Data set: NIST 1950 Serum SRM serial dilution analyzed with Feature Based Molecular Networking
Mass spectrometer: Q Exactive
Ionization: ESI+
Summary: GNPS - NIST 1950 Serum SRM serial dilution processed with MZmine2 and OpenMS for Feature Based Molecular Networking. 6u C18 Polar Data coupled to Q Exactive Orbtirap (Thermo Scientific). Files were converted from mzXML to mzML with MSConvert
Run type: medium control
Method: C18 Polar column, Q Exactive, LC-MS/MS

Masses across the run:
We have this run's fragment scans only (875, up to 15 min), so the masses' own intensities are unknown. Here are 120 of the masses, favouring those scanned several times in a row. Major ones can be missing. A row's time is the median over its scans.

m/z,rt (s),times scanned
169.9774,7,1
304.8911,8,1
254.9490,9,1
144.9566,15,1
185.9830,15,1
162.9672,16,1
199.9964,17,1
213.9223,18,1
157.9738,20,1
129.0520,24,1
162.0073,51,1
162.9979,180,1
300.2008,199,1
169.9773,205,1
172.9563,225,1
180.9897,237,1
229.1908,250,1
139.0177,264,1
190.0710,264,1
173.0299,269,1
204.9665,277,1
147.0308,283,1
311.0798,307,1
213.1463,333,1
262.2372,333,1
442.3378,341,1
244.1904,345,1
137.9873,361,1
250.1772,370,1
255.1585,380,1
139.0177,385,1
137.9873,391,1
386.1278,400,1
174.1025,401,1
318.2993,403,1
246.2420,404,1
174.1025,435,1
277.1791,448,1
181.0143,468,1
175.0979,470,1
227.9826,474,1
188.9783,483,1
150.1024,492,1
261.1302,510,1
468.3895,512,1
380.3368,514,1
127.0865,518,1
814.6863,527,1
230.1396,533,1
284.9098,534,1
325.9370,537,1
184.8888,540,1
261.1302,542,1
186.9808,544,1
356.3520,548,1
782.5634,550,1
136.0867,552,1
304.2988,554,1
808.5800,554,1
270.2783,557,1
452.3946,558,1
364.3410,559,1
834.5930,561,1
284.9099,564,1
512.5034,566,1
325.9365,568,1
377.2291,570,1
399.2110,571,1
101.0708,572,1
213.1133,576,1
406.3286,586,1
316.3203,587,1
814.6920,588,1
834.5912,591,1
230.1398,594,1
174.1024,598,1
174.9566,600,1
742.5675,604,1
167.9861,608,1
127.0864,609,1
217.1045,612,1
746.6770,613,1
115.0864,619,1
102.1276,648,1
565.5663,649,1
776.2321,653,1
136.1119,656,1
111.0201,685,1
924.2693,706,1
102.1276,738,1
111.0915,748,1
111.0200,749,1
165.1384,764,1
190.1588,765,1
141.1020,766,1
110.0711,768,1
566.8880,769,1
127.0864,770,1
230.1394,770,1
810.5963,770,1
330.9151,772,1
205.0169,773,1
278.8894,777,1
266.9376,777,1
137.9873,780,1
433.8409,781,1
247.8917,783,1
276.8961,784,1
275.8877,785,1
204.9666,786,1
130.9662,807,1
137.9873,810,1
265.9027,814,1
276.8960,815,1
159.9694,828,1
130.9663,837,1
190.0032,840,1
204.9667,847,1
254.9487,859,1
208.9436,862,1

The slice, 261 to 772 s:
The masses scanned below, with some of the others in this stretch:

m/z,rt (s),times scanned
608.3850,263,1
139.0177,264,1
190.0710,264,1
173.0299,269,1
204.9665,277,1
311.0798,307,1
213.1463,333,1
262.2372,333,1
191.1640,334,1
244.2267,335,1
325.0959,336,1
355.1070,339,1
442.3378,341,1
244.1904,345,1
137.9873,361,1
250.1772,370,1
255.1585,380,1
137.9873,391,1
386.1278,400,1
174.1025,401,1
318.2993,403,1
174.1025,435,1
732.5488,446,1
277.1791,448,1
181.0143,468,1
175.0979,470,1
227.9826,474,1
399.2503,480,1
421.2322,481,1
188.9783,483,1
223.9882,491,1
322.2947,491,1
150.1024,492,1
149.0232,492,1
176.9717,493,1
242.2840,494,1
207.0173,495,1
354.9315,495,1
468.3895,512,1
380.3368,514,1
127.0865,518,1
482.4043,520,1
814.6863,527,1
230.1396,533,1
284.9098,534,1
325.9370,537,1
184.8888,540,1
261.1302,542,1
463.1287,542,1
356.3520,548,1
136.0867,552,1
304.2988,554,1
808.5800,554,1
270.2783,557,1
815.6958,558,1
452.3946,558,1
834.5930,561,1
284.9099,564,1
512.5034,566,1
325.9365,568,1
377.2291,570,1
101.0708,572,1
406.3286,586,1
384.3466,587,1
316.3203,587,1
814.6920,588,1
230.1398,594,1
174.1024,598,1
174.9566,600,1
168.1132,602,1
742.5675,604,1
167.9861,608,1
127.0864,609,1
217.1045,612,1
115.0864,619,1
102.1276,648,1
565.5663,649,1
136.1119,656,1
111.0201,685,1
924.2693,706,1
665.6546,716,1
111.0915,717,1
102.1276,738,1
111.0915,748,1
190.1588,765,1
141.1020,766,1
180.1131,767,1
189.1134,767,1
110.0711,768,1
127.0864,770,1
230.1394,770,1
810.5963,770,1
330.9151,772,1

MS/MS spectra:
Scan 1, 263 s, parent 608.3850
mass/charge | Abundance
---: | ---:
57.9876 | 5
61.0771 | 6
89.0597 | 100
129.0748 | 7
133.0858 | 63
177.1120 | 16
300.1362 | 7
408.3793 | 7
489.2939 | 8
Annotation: Fragments: 177.1120 C8H17O4+, 133.0858 C6H13O3+, 89.0597 C4H9O2+. Best structure, with high confidence: HO-PEG13-OH, OCCOCCOCCOCCOCCOCCOCCOCCOCCOCCOCCOCCOCCO (C26H54O14, [M+NH4]+). (p = 0.94). Class: Organooxygen compounds.
Structure candidates for C26H54O14 [M+NH4]+, most likely first: HO-PEG13-OH, OCCOCCOCCOCCOCCOCCOCCOCCOCCOCCOCCOCCOCCO 0.94; none of these 0.06

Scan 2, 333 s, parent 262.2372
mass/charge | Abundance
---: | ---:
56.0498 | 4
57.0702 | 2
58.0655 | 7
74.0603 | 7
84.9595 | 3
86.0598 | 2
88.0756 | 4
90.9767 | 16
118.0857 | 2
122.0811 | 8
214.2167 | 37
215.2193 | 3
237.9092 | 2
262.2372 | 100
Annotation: Peaks explained: 214.2167 C13H28NO+, 122.0811 C4H12NO3+, 88.0756 C4H10NO+, 74.0603 C3H8NO+, 58.0655 C3H8N+, 56.0498 C3H6N+. The ion is C14H32NO3+. (p = 0.94). Class: Organonitrogen compounds.
Structure candidates for C14H32NO3 [M]+, most likely first: CCCCCCCCCC[N+](O)(CCO)CCO (in silico) 0.15; none of these 0.85

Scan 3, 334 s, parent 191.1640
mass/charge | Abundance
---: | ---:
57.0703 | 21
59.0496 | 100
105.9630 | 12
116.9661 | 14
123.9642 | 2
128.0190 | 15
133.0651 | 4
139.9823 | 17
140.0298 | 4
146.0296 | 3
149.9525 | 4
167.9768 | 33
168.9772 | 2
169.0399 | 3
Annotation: Assigned ions: 59.0496 C3H7O+, 57.0703 C4H9+. Likely formula C10H22O3 ([M+H]+, ion C10H23O3+). (p = 0.99).
Structure candidates for C10H22O3 [M+H]+, most likely first: 1-(1-butoxypropan-2-yloxy)propan-2-ol, CCCCOCC(C)OCC(C)O 0.21; 3-(3-butoxypropoxy)propan-1-ol, CCCCOCCCOCCCO (in silico) 0.05; 2-(2-butoxypropoxy)propan-1-ol, CCCCOC(C)COC(C)CO 0.04; none of these 0.70

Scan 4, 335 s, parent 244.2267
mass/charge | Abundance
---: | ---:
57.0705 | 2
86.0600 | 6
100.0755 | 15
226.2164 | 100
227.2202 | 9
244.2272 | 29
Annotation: Assigned product ions: 226.2164 C14H28NO+, 100.0755 C5H10NO+. Likely formula C14H29NO2 ([M+H]+, ion C14H30NO2+). (p = 0.95)

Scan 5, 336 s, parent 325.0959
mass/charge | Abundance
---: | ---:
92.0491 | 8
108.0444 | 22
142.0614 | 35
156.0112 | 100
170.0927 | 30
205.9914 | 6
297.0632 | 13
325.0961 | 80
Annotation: Peaks explained: 170.0927 C7H12N3O2+, 156.0112 C6H6NO2S+, 142.0614 C5H8N3O2+, 108.0444 C6H6NO+. Likely formula C13H16N4O4S ([M+H]+, ion C13H17N4O4S+). (p = 1.00). Class: Benzene and substituted derivatives.
Structure candidates for C13H16N4O4S [M+H]+, most likely first: CCOc1nc(NS(=O)(=O)c2ccc(N)cc2)cc(OC)n1 (in silico) 0.09; CCOc1cc(NS(=O)(=O)c2ccc(N)cc2)nc(OC)n1 (in silico) 0.05; CCOc1cc(OC)nc(NS(=O)(=O)c2ccc(N)cc2)n1 (in silico) 0.03; none of these 0.83

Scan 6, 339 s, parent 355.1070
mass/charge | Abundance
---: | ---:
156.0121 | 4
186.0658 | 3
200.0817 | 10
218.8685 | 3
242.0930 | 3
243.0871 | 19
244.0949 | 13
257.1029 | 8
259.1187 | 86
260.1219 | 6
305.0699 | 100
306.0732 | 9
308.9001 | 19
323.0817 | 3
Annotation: Fragment formulas: 305.0699 C13H13N4O3S+, 259.1187 C13H15N4O2+, 257.1029 C13H13N4O2+, 243.0871 C12H11N4O2+, 200.0817 C11H10N3O+. Likely formula C14H18N4O5S ([M+H]+, ion C14H19N4O5S+). (p = 0.96)

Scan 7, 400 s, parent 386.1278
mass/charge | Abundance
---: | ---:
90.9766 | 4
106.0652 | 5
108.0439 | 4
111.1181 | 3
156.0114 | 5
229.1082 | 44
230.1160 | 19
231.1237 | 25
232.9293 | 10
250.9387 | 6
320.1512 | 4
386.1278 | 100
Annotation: Fragment formulas: 231.1237 C12H15N4O+, 229.1082 C12H13N4O+, 156.0114 C6H6NO2S+, 106.0652 C7H8N+. Likely formula C18H19N5O3S ([M+H]+, ion C18H20N5O3S+). (p = 0.99). Class: Benzene and substituted derivatives.
Structure candidates for C18H19N5O3S [M+H]+, most likely first: Nc1ccc(S(=O)(=O)Nc2nc3ccccc3nc2N2CCOCC2)cc1 0.11; none of these 0.89

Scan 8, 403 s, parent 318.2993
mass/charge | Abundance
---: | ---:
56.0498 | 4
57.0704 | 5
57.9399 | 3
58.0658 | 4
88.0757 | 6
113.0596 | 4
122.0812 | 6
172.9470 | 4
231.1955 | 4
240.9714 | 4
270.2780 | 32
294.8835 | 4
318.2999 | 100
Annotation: Fragments: 270.2780 C17H36NO+, 88.0757 C4H10NO+. The ion is C18H40NO3+. (p = 0.96). Class: Organonitrogen compounds.
Structure candidates for C18H40NO3 [M]+, most likely first: CCCCCCCCCCCCCC[N+](O)(CCO)CCO (in silico) 0.15; CCCCCCCCCCCCCC[N+](CO)(CO)CCO (in silico) 0.05; none of these 0.80

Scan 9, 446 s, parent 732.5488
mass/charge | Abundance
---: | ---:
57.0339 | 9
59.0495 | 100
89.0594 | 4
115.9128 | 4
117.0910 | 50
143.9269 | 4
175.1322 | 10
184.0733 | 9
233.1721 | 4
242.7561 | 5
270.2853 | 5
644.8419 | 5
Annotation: Fragments: 117.0910 C6H13O2+, 59.0495 C3H7O+. Best structure, with high confidence: PPG (12), CC(O)COC(C)COC(C)COC(C)COC(C)COC(C)COC(C)COC(C)COC(C)COC(C)COC(C)COC(C)CO (C36H74O13, [M+NH4]+). (p = 0.93).
Structure candidates for C36H74O13 [M+NH4]+, most likely first: PPG (12), CC(O)COC(C)COC(C)COC(C)COC(C)COC(C)COC(C)COC(C)COC(C)COC(C)COC(C)COC(C)CO 0.93; none of these 0.07

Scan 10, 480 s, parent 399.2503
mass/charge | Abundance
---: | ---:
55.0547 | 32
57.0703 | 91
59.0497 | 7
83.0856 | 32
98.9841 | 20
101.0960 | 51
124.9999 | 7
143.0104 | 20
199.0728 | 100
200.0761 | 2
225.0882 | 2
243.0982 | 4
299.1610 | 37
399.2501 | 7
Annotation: Peaks explained: 299.1610 C12H28O6P+, 199.0728 C6H16O5P+, 101.0960 C6H13O+, 57.0703 C4H9+. Best structure, with high confidence: Tri(butoxyethyl)phosphate, CCCCOCCOP(=O)(OCCOCCCC)OCCOCCCC (C18H39O7P, [M+H]+). (p = 0.97). Class: Organic phosphoric acids and derivatives.
Structure candidates for C18H39O7P [M+H]+, most likely first: Tri(butoxyethyl)phosphate, CCCCOCCOP(=O)(OCCOCCCC)OCCOCCCC 0.97; none of these 0.03

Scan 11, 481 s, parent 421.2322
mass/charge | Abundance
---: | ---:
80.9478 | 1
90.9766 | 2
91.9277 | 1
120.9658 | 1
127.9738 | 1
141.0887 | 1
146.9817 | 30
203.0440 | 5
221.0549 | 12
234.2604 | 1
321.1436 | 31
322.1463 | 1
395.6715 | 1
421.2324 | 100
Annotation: Elutes with scan 10, and the two masses fit one molecule, C18H39O7P, as [M+H]+ there and [M+Na]+ here. The ion is then C18H39NaO7P+.
Structure candidates for C18H39O7P [M+Na]+, most likely first: Tri(butoxyethyl)phosphate, CCCCOCCOP(=O)(OCCOCCCC)OCCOCCCC 0.17; none of these 0.83

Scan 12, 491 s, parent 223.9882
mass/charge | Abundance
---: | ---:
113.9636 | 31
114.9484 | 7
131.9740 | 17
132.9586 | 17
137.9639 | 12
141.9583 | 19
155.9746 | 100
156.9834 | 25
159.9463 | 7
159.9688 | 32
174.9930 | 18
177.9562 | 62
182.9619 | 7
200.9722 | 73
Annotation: Likely inorganic or metal-containing ion. (p = 0.80)

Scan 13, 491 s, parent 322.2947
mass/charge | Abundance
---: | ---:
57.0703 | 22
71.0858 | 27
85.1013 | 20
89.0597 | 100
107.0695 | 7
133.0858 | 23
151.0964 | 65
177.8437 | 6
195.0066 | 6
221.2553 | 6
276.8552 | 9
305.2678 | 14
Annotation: Mass differences fit NH3 to 305.2678. Assigned product ions: 151.0964 C6H15O4+, 71.0858 C5H11+. [M+NH4]+ of C17H36O4; probably 2-[2-(2-undecoxyethoxy)ethoxy]ethanol, CCCCCCCCCCCOCCOCCOCCO or a near isomer. (p = 0.72) Class: Organooxygen compounds.

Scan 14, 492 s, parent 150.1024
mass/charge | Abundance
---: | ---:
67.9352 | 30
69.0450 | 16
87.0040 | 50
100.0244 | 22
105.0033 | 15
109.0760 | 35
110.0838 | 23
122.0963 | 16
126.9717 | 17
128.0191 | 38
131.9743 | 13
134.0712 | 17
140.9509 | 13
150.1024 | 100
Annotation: Tentative composition C8H12N3+. The call may need more than this one scan.

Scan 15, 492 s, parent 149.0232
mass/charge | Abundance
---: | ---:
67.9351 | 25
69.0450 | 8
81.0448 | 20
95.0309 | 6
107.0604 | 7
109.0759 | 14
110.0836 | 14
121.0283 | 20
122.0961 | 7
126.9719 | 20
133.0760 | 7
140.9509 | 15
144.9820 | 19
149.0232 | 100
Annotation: Mass differences fit CO to 121.0283. The ion is C8H5O3+. This scan alone may not settle the call.

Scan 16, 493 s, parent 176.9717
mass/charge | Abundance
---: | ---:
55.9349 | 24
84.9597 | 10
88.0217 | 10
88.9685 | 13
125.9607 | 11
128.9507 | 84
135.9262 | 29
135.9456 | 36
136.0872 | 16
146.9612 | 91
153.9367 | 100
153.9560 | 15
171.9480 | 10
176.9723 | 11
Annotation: Likely inorganic or metal-containing ion. (p = 0.80)

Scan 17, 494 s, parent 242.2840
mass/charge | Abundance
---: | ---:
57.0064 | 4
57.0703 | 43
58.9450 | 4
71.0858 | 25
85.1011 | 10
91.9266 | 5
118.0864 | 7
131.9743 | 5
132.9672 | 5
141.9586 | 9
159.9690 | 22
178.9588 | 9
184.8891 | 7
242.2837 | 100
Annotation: The ion is C16H36N+. This scan alone may not settle the call. (p = 0.98)

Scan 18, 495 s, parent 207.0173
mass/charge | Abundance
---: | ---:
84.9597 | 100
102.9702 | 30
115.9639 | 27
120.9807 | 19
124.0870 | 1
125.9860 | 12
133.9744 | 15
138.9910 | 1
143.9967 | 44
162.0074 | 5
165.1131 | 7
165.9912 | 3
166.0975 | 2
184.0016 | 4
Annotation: Likely inorganic or metal-containing ion. (p = 0.80)

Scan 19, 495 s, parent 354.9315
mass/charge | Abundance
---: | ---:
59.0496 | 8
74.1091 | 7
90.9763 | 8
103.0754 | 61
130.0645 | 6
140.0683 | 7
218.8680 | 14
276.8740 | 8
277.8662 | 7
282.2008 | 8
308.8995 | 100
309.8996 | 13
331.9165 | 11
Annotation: Likely inorganic or metal-containing ion. (p = 0.80)

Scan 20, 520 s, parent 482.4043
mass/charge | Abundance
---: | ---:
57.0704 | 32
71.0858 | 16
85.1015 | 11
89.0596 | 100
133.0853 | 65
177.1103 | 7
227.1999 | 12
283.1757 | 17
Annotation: Assigned product ions: 283.1757 C12H27O7+, 227.1999 C14H27O2+, 71.0858 C5H11+, 57.0704 C4H9+. Likely formula C25H52O7 ([M+NH4]+, ion C25H56NO7+). (p = 0.97)

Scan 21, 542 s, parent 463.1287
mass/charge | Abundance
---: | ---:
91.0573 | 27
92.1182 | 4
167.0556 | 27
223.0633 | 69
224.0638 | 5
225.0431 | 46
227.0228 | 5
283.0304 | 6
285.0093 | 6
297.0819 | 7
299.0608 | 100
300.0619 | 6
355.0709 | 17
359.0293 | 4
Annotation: Likely siloxane background ion. (p = 0.99)

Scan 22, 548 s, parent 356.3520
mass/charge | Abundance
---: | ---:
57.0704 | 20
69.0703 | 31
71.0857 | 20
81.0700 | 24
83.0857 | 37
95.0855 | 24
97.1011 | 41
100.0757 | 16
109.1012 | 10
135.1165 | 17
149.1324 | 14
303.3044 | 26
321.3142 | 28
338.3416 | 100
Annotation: Assigned ions: 338.3416 C22H44NO+, 97.1011 C7H13+. The ion is C22H46NO2+. (p = 1.00) Class: Fatty Acyls.

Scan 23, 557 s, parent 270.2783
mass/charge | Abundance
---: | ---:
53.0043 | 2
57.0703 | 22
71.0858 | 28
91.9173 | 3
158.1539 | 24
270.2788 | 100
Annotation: Fragment formulas: 158.1539 C9H20NO+, 71.0858 C5H11+, 57.0703 C4H9+. Likely formula C17H35NO ([M+H]+, ion C17H36NO+). (p = 0.97).
Structure candidates for C17H35NO [M+H]+, most likely first: N,N-bis(2-ethylhexyl)formamide, CCCCC(CC)CN(C=O)CC(CC)CCCC 0.28; N,N-dioctylformamide, CCCCCCCCN(C=O)CCCCCCCC 0.06; N-octylnonanamide, CCCCCCCCNC(=O)CCCCCCCC 0.04; none of these 0.62

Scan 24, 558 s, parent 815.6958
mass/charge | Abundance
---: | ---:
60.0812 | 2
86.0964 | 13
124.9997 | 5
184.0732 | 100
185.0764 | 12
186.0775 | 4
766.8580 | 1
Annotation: Fragment formulas: 184.0732 C5H15NO4P+, 124.9997 C2H6O4P+, 86.0964 C5H12N+. sphingomyelin; SM 42:1;O2; C47H95N2O6P; [M+H]+. Only the total of carbons and double bonds is known.

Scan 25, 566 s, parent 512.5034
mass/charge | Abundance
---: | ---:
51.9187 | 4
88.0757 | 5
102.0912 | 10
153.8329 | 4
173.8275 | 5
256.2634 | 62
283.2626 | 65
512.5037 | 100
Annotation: Fragments: 283.2626 C18H35O2+, 256.2634 C16H34NO+, 102.0912 C5H12NO+, 88.0757 C4H10NO+. The ion is C32H66NO3+. (p = 0.99)

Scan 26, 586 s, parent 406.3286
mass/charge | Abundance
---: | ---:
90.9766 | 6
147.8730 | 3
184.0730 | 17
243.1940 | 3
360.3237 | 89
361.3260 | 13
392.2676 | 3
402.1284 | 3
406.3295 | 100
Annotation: Likely formula C23H45NO3 ([M+Na]+, ion C23H45NNaO3+). This ion alone may not settle the call. (p = 0.91)

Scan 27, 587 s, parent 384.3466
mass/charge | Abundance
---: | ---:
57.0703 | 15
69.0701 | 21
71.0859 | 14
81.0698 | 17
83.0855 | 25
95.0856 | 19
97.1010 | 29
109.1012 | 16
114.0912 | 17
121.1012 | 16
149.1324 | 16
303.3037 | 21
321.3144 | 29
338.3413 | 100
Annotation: Elutes with scan 26, and the two masses fit one molecule, C23H45NO3, as [M+Na]+ there and [M+H]+ here. The ion is then C23H46NO3+.

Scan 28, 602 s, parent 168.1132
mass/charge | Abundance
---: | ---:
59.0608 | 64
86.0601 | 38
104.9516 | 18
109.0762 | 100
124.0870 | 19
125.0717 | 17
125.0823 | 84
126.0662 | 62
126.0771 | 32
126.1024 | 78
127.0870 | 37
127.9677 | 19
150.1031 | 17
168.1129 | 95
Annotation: Assigned ions: 126.1024 C6H12N3+, 109.0762 C6H9N2+, 59.0608 C2H7N2+. The ion is C8H14N3O+. (p = 0.96)

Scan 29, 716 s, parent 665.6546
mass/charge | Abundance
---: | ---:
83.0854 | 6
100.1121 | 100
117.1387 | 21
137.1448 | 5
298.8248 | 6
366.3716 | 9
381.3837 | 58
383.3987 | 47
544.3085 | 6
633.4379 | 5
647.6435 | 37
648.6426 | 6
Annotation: Assigned ions: 647.6435 C42H83N2O2+, 383.3987 C24H51N2O+, 381.3837 C24H49N2O+, 100.1121 C6H14N+. Likely formula C42H84N2O3 ([M+H]+, ion C42H85N2O3+). (p = 0.98). Class: Fatty Acyls.
Structure candidates for C42H84N2O3 [M+H]+, most likely first: CCCCCCCCCCCCCCCCCC(=O)NCCCCCCNC(=O)CCCCCCCCCCC(O)CCCCCC (in silico) 0.18; CCCCCCCCCCCCCCCCCC(=O)NCCCCCCNC(=O)CC(O)CCCCCCCCCCCCCCC (in silico) 0.03; none of these 0.79

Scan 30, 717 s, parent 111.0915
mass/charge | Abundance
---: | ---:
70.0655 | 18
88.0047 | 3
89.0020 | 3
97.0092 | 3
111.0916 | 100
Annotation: The ion is C6H11N2+. (p = 0.99)

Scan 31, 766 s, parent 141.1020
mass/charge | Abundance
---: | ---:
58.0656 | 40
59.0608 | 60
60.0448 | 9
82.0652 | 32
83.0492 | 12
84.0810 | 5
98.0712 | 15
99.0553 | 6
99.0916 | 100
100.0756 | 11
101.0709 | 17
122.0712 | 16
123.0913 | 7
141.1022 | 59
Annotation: Assigned product ions: 99.0916 C5H11N2+, 59.0608 C2H7N2+. The ion is C7H13N2O+. (p = 1.00)

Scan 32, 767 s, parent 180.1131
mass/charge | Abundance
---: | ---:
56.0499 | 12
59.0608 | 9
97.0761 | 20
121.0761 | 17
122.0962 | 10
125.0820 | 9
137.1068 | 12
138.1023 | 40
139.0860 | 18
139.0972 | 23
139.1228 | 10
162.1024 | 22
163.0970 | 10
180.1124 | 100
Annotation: Assigned ions: 162.1024 C9H12N3+, 138.1023 C7H12N3+, 97.0761 C5H9N2+. The ion is C9H14N3O+. (p = 0.99)

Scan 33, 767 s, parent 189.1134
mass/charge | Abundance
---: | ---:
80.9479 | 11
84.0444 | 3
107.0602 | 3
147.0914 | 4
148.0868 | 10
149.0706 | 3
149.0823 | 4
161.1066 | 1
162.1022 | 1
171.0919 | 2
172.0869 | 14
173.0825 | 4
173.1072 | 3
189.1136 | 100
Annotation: Assigned ions: 172.0869 C10H10N3+, 148.0868 C8H10N3+. The ion is C10H13N4+. (p = 1.00)

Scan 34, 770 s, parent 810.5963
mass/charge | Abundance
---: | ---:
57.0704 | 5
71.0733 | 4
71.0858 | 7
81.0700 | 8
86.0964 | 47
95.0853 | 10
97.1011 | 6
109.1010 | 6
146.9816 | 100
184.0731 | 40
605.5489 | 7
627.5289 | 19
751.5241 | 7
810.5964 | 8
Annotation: Fragments: 146.9816 C2H5NaO4P+, 86.0964 C5H12N+. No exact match. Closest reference: PC 34:1 ([M+Na]+ 782.5670), shifted by +28.0313 (+C2H4). Likely C44H86NO8P, observed as [M+Na]+. Reads as C2H4 more (chain two carbons longer, or two methyls). The link is tentative.

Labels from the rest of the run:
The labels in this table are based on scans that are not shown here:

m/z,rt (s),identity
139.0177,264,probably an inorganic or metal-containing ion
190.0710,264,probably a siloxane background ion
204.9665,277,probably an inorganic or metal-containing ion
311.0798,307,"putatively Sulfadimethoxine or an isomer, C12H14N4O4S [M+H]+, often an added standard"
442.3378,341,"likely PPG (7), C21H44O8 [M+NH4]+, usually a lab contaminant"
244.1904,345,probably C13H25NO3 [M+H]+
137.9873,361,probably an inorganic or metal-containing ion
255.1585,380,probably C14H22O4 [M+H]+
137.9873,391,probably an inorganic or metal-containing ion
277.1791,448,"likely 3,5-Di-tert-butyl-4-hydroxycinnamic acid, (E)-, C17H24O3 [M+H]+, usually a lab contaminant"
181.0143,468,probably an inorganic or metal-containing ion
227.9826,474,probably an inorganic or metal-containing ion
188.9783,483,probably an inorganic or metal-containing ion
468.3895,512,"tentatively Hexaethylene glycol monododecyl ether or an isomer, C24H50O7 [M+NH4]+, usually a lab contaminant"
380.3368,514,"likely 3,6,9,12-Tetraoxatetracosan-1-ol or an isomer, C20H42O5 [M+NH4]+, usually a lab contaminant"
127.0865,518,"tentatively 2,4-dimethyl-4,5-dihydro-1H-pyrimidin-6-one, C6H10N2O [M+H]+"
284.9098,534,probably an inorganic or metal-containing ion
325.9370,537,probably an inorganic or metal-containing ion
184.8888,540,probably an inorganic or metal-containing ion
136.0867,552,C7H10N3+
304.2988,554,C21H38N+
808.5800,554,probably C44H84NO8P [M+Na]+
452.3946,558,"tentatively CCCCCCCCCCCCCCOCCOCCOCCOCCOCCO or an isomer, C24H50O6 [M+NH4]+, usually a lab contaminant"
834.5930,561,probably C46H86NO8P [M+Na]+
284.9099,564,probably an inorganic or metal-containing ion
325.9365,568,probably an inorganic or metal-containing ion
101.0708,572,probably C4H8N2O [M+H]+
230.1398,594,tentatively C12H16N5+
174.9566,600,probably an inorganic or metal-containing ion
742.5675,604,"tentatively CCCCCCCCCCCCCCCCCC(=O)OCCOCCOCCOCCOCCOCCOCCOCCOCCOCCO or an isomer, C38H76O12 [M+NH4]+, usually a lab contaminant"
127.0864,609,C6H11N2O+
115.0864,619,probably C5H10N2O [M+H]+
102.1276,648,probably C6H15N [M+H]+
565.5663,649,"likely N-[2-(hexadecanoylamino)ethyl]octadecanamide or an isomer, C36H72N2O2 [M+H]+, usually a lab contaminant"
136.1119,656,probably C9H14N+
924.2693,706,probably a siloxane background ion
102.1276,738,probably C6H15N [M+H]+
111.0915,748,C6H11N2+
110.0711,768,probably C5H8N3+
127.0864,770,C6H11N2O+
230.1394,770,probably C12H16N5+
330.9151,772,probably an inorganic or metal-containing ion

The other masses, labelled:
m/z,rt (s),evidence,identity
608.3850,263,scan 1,"HO-PEG13-OH, C26H54O14 [M+NH4]+, usually a lab contaminant"
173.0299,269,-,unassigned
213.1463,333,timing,probably [M+Na]+ of the molecule that gives 191.1640 (C10H22O3)
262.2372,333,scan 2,C14H32NO3+
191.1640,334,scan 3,probably C10H22O3 [M+H]+
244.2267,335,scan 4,probably C14H29NO2 [M+H]+
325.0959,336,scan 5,probably C13H16N4O4S [M+H]+
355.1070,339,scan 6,probably C14H18N4O5S [M+H]+
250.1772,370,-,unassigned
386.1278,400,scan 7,probably C18H19N5O3S [M+H]+
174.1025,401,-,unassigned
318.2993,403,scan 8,C18H40NO3+
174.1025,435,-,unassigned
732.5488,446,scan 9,"PPG (12), C36H74O13 [M+NH4]+, usually a lab contaminant"
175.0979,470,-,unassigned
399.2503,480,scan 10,"Tri(butoxyethyl)phosphate, C18H39O7P [M+H]+, usually a lab contaminant"
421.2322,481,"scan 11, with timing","probably [M+Na]+ of the molecule that gives 399.2503 (Tri(butoxyethyl)phosphate), usually a lab contaminant"
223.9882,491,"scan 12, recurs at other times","probably an inorganic or metal-containing ion (perhaps background, or a peak's tail)"
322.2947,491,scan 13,"likely 2-[2-(2-undecoxyethoxy)ethoxy]ethanol or an isomer, C17H36O4 [M+NH4]+, usually a lab contaminant"
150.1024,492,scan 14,tentatively C8H12N3+
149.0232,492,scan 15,probably C8H5O3+
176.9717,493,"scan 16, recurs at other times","probably an inorganic or metal-containing ion (perhaps background, or a peak's tail)"
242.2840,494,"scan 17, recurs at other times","probably C16H36N+ (perhaps background, or a peak's tail)"
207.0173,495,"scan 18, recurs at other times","probably an inorganic or metal-containing ion (perhaps background, or a peak's tail)"
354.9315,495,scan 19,probably an inorganic or metal-containing ion
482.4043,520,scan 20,probably C25H52O7 [M+NH4]+
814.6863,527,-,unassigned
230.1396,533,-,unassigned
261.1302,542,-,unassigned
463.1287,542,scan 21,probably a siloxane background ion
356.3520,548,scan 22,C22H46NO2+
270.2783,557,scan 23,probably C17H35NO [M+H]+
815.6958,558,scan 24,"SM 42:1;O2, C47H95N2O6P [M+H]+"
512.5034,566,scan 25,C32H66NO3+
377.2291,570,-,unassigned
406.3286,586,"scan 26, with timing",probably [M+Na]+ of the molecule that gives 384.3466 (C23H45NO3)
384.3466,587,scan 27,probably C23H45NO3 [M+H]+
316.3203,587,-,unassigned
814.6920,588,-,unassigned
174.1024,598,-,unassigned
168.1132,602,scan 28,C8H14N3O+
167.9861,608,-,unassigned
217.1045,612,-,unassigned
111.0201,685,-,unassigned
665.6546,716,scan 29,probably C42H84N2O3 [M+H]+
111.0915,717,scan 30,C6H11N2+
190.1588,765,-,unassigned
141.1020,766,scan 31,C7H13N2O+
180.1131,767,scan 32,C9H14N3O+
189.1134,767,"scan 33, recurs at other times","C10H13N4+ (perhaps background, or a peak's tail)"
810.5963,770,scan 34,probably C44H86NO8P [M+Na]+

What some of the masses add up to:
- At 334 s, 2 masses probably come from one molecule, C10H22O3: 191.1640 [M+H]+ and 213.1463 [M+Na]+.
- At 480 s, 2 masses probably come from one molecule, Tri(butoxyethyl)phosphate (C18H39O7P), usually a lab contaminant: 399.2503 [M+H]+ and 421.2322 [M+Na]+.
- At 587 s, 2 masses probably come from one molecule, C23H45NO3: 384.3466 [M+H]+ and 406.3286 [M+Na]+.